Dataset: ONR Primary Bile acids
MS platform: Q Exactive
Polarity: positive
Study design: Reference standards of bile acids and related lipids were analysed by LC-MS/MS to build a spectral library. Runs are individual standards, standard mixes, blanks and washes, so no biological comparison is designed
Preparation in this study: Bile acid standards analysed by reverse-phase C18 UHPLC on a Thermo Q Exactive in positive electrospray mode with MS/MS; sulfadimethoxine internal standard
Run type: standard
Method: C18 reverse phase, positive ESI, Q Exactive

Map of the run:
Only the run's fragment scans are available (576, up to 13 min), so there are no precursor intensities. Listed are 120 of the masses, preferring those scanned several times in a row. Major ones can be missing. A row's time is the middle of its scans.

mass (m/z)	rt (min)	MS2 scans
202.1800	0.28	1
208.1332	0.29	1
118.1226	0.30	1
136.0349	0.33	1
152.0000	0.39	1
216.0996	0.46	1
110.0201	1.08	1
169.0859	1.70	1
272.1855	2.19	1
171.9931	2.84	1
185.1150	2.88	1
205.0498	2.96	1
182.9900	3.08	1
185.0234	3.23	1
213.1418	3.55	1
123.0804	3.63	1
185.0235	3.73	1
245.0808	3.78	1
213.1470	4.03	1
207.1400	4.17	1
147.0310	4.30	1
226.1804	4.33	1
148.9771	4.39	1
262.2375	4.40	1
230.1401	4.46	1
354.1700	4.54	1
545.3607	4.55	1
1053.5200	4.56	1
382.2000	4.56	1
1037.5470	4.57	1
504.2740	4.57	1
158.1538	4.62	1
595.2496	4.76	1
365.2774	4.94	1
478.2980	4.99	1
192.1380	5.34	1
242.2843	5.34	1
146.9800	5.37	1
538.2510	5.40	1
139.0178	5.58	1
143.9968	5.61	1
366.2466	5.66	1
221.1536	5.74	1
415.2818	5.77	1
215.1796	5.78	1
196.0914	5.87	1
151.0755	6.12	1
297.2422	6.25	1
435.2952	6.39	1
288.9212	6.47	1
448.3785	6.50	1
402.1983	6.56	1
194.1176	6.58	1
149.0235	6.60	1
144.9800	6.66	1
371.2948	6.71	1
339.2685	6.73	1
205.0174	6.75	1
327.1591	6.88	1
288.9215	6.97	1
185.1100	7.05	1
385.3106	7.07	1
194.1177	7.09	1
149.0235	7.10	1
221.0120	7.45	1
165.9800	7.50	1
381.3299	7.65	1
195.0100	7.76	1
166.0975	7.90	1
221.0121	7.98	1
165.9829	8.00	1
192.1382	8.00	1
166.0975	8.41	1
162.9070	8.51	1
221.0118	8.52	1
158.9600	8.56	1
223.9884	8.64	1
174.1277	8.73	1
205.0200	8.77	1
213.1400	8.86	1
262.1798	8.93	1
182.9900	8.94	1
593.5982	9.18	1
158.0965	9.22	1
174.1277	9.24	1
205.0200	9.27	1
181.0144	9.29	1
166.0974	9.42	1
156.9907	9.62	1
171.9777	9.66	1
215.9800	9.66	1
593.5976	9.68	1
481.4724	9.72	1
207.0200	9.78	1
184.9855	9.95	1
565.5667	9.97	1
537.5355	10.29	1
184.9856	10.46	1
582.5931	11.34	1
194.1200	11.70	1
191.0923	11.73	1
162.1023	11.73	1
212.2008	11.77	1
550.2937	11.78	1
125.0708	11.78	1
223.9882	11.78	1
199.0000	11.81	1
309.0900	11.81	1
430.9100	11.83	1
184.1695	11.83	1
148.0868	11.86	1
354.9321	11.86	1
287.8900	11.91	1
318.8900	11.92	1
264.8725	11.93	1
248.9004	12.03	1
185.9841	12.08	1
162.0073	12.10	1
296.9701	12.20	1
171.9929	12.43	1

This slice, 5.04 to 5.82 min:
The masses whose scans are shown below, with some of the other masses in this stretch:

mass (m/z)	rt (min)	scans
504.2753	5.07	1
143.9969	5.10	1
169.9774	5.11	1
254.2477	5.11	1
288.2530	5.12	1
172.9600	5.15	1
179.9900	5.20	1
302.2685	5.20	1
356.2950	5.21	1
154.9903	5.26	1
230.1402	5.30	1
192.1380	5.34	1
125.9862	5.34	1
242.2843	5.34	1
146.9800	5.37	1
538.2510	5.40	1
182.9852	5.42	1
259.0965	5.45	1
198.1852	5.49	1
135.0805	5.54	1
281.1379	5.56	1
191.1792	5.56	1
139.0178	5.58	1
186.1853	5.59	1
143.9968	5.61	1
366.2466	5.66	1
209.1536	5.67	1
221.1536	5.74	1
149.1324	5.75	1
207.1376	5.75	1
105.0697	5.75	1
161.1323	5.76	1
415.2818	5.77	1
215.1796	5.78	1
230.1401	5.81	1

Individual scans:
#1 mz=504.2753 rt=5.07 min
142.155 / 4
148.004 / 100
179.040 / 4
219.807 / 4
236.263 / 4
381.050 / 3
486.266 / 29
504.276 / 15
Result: Best ion formula, uncertain: C26H43NNaO5S+. Confidence 0.87.
Fragment ions:
148.004 C2H7NNaO3S+
486.266 C26H41NNaO4S+ (H2O lost)
504.276 C26H43NNaO5S+ precursor
Ranked candidates for C26H43NO5S [M+Na]+:
CC(CCC(=O)NCCS(=O)(=O)O)C1CCC2C3CC=C4CC(O)CCC4(C)C3CCC12C, p=17%
CC(CCC(=O)NCCS(=O)(=O)O)C1CCC2C3CCC4C=CCCC4(C)C3CC(O)C12C (in silico), p=3%
CC(CCC(=O)NCCS(=O)(=O)O)C1CCC2C3CCC4CCCCC4(C)C3CC(=O)C12C (in silico), p=3%
none of these, p=77%

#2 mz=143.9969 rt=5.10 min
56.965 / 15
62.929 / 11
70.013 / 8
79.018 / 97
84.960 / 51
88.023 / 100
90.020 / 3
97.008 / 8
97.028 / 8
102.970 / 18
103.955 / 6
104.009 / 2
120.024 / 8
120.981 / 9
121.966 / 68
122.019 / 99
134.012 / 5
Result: No annotation.

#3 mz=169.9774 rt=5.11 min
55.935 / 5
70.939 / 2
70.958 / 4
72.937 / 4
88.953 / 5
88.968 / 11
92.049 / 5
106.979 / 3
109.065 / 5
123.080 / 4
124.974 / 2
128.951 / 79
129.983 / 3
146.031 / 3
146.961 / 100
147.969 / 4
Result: Likely inorganic or metal-containing ion. Confidence 0.80.

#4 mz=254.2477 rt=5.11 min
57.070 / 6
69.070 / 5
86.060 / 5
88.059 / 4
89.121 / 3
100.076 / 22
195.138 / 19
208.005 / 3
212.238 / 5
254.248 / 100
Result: C16H32NO+; most likely C16H31NO as [M+H]+. No structure assigned. Confidence 0.72.
Fragment ions:
57.070 C4H9+
69.070 C5H9+
86.060 C4H8NO+
100.076 C5H10NO+
212.238 C14H30N+ (C2H2O lost)
254.248 C16H32NO+ precursor
Ranked candidates:
N-tetradec-1-enylacetamide, CCCCCCCCCCCCC=CNC(C)=O as [M+H]+, p=40%
N-(3-hydroxytetradecan-2-yl)acetamide, CCCCCCCCCCCC(O)C(C)NC(C)=O as [M+H-H2O]+, p=3%
none of these, p=57%

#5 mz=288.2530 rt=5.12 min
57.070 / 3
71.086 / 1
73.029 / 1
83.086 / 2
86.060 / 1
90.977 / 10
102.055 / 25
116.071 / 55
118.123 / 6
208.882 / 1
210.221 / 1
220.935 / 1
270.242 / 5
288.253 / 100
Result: Likely 2-(dodecylamino)-3-hydroxybutanoic acid, CCCCCCCCCCCCNC(C(=O)O)C(C)O or a close isomer (C16H33NO3, [M+H]+). Confidence 0.79.
Fragment ions:
57.070 C4H9+
102.055 C4H8NO2+
116.071 C5H10NO2+
118.123 C6H16NO+
270.242 C16H32NO2+ (H2O lost)
288.253 C16H34NO3+ precursor
Ranked candidates for C16H33NO3 [M+H]+:
2-(dodecylamino)-3-hydroxybutanoic acid, CCCCCCCCCCCCNC(C(=O)O)C(C)O, p=35%
3-[2-hydroxydodecyl(methyl)amino]propanoic acid, CCCCCCCCCCC(O)CN(C)CCC(=O)O, p=6%
none of these, p=59%

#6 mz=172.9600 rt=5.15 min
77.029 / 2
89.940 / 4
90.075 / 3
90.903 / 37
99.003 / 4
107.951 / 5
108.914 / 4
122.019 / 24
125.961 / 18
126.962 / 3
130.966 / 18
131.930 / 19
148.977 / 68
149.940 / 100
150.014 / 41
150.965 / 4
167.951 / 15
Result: Likely inorganic or metal-containing ion. Confidence 0.80.

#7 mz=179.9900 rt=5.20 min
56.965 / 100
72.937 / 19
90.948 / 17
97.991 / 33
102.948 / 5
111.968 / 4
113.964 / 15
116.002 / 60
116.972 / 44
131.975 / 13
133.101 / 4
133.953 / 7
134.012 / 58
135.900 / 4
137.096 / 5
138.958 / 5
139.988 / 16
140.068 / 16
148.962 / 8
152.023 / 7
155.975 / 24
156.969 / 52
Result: Likely inorganic or metal-containing ion. Confidence 0.80.

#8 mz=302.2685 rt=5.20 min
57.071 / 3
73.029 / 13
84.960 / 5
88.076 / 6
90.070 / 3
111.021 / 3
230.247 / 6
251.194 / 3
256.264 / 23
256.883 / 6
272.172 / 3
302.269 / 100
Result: Ion formula C17H36NO3+; adduct and structure open. Confidence 1.00.
Fragment ions:
57.071 C4H9+
73.029 C3H5O2+
88.076 C4H10NO+
230.247 C14H32NO+ (C3H4O2 lost)
256.264 C16H34NO+ (CH2O2 lost)
302.269 C17H36NO3+ precursor

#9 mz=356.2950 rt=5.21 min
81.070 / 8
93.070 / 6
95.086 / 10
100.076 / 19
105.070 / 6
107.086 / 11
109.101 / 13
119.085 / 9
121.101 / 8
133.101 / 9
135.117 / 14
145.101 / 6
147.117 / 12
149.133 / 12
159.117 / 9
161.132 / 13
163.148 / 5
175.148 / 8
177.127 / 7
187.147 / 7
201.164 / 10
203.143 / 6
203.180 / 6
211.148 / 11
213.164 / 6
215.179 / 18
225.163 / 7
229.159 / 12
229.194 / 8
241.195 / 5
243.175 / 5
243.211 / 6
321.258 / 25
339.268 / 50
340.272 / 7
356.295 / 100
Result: C24H38NO+; most likely C24H41NO3 as [M+H-2H2O]+. No structure assigned. Confidence 0.79. Class: Steroids and steroid derivatives.
Fragment ions:
81.070 C6H9+
93.070 C7H9+
95.086 C7H11+
100.076 C5H10NO+
105.070 C8H9+
107.086 C8H11+
109.101 C8H13+
119.085 C9H11+
121.101 C9H13+
133.101 C10H13+
135.117 C10H15+
145.101 C11H13+
147.117 C11H15+
149.133 C11H17+
159.117 C12H15+
161.132 C12H17+
163.148 C12H19+
175.148 C13H19+
177.127 C12H17O+
187.147 C14H19+
201.164 C15H21+
203.143 C14H19O+
203.180 C15H23+
211.148 C16H19+
213.164 C16H21+
215.179 C16H23+
225.163 C17H21+
229.159 C16H21O+
229.194 C17H25+
241.195 C18H25+
243.175 C17H23O+
243.211 C18H27+
321.258 C24H33+ (H2O + NH3 lost)
339.268 C24H35O+ (NH3 lost)
356.295 C24H38NO+ precursor
Ranked candidates:
CC(CCC(N)=O)C1CCC2C3C(O)CC4CC(O)CCC4(C)C3CCC12C as [M+H-2H2O]+, p=16%
CC(CCC(N)=O)C1CCC2C3CC(O)C4CC(O)CCC4(C)C3CCC12C as [M+H-2H2O]+ (in silico), p=11%
CC(CCC(N)=O)C1CCC2C3=CCC4CC(O)CCC4(C)C3CCC21C as [M+H-H2O]+, p=10%
none of these, p=63%

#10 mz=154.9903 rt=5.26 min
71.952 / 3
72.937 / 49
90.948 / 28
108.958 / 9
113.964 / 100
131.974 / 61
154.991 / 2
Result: Likely inorganic or metal-containing ion. Confidence 0.80.

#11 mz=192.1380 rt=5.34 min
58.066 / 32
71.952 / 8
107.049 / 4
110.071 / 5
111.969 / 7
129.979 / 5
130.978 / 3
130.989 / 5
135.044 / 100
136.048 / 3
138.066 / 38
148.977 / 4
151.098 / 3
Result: Unknown.

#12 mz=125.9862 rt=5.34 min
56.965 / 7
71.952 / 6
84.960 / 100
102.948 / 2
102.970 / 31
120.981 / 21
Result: Probably not a sample metabolite as such: calcium adduct ion, CaC3H4NO2+. Confidence 0.65.

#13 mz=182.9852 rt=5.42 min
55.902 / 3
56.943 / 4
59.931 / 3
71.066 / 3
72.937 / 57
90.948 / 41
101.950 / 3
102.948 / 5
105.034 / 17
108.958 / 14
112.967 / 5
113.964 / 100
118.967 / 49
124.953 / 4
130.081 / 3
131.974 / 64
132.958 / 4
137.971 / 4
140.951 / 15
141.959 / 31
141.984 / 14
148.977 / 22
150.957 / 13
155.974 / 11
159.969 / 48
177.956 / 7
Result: Likely inorganic or metal-containing ion. Confidence 0.80.

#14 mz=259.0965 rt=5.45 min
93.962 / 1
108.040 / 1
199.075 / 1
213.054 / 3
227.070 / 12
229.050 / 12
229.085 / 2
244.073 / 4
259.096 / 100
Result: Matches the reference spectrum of Xanthoxyletin. Formula C15H14O4, ion [M+H]+, structure COc1c2c(cc3oc(=O)ccc13)OC(C)(C)C=C2.
Fragment ions:
213.054 C13H9O3+ (C2H6O lost)
227.070 C14H11O3+ (CH4O lost)
229.050 C13H9O4+ (C2H6 lost)
229.085 C14H13O3+ (CH2O lost)
244.073 C14H12O4+•
259.096 C15H15O4+ precursor

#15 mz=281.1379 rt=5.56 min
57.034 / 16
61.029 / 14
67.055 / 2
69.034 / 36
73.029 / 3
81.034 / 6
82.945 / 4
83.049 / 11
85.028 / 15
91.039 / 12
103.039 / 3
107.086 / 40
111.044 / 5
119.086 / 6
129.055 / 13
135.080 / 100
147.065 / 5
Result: Ion formula C15H21O5+; adduct and structure open. Confidence 1.00.
Fragment ions:
57.034 C3H5O+
61.029 C2H5O2+
69.034 C4H5O+
81.034 C5H5O+
83.049 C5H7O+
85.028 C4H5O2+
91.039 C3H7O3+
107.086 C8H11+
111.044 C6H7O2+
119.086 C9H11+
129.055 C6H9O3+
135.080 C9H11O+
147.065 C6H11O4+
Ranked candidates for C15H22O6 [M+H-H2O]+:
Cc1ccc(C2OC(CO)C(O)C(C(O)CO)O2)cc1C, p=27%
Cc1ccc(C2OCC(O)C(C(O)C(O)CO)O2)cc1C, p=9%
Cc1ccc(C2OCC(O)C(C(O)C(O)CO)O2)c(C)c1, p=7%
none of these, p=57%

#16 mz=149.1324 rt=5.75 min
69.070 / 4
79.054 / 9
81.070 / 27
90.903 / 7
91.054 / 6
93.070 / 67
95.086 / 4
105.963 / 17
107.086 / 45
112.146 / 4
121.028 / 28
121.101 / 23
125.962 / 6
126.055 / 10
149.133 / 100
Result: Ion formula C11H17+; adduct and structure open. Confidence 1.00.
Fragment ions:
69.070 C5H9+ (C6H8 lost)
79.054 C6H7+ (C5H10 lost)
81.070 C6H9+ (C5H8 lost)
91.054 C7H7+ (C4H10 lost)
93.070 C7H9+ (C4H8 lost)
95.086 C7H11+ (C4H6 lost)
107.086 C8H11+ (C3H6 lost)
121.101 C9H13+ (C2H4 lost)
149.133 C11H17+ precursor

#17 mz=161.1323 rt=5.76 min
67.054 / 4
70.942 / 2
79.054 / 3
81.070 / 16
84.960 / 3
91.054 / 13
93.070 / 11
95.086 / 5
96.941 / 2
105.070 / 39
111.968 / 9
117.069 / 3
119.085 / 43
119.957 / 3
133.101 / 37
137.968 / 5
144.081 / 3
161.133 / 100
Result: Ion formula C12H17+; adduct and structure open. Confidence 0.99.
Fragment ions:
67.054 C5H7+ (C7H10 lost)
79.054 C6H7+ (C6H10 lost)
81.070 C6H9+ (C6H8 lost)
91.054 C7H7+ (C5H10 lost)
93.070 C7H9+ (C5H8 lost)
95.086 C7H11+ (C5H6 lost)
105.070 C8H9+ (C4H8 lost)
117.069 C9H9+ (C3H8 lost)
119.085 C9H11+ (C3H6 lost)
133.101 C10H13+ (C2H4 lost)
161.133 C12H17+ precursor

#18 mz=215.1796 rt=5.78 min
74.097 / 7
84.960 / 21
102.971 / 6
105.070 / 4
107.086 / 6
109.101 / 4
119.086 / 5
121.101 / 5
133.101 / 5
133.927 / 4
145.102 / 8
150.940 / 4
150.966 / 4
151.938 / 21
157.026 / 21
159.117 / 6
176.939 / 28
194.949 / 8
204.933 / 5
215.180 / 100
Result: Ion formula C16H23+; adduct and structure open. A better scan would help confirm this.

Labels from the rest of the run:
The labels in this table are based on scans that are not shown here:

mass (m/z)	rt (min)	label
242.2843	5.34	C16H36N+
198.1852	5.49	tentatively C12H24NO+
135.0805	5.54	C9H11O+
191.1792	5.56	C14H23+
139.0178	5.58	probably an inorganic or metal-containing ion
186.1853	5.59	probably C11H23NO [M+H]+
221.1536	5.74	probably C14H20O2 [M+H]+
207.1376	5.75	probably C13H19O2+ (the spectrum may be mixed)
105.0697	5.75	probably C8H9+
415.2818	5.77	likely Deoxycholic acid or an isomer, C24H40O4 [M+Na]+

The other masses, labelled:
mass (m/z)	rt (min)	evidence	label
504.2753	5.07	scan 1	tentatively C26H43NNaO5S+
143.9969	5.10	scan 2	unassigned
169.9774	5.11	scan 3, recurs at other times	probably an inorganic or metal-containing ion (perhaps background, or a peak's tail)
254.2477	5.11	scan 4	probably C16H31NO [M+H]+
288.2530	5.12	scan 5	likely 2-(dodecylamino)-3-hydroxybutanoic acid or an isomer, C16H33NO3 [M+H]+
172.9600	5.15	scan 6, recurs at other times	probably an inorganic or metal-containing ion (perhaps background, or a peak's tail)
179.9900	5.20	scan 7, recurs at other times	probably an inorganic or metal-containing ion (perhaps background, or a peak's tail)
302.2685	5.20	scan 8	C17H36NO3+
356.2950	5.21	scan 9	probably C24H41NO3 [M+H-2H2O]+
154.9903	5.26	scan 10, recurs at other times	probably an inorganic or metal-containing ion (perhaps background, or a peak's tail)
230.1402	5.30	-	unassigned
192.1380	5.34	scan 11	unassigned
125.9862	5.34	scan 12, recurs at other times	probably a calcium adduct ion (perhaps background, or a peak's tail)
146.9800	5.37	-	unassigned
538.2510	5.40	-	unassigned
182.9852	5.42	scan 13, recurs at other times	probably an inorganic or metal-containing ion (perhaps background, or a peak's tail)
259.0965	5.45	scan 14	putatively Xanthoxyletin, C15H14O4 [M+H]+
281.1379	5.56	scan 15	C15H21O5+
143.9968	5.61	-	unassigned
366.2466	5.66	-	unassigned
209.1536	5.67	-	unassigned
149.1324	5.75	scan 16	C11H17+
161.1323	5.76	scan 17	C12H17+
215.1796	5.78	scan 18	probably C16H23+
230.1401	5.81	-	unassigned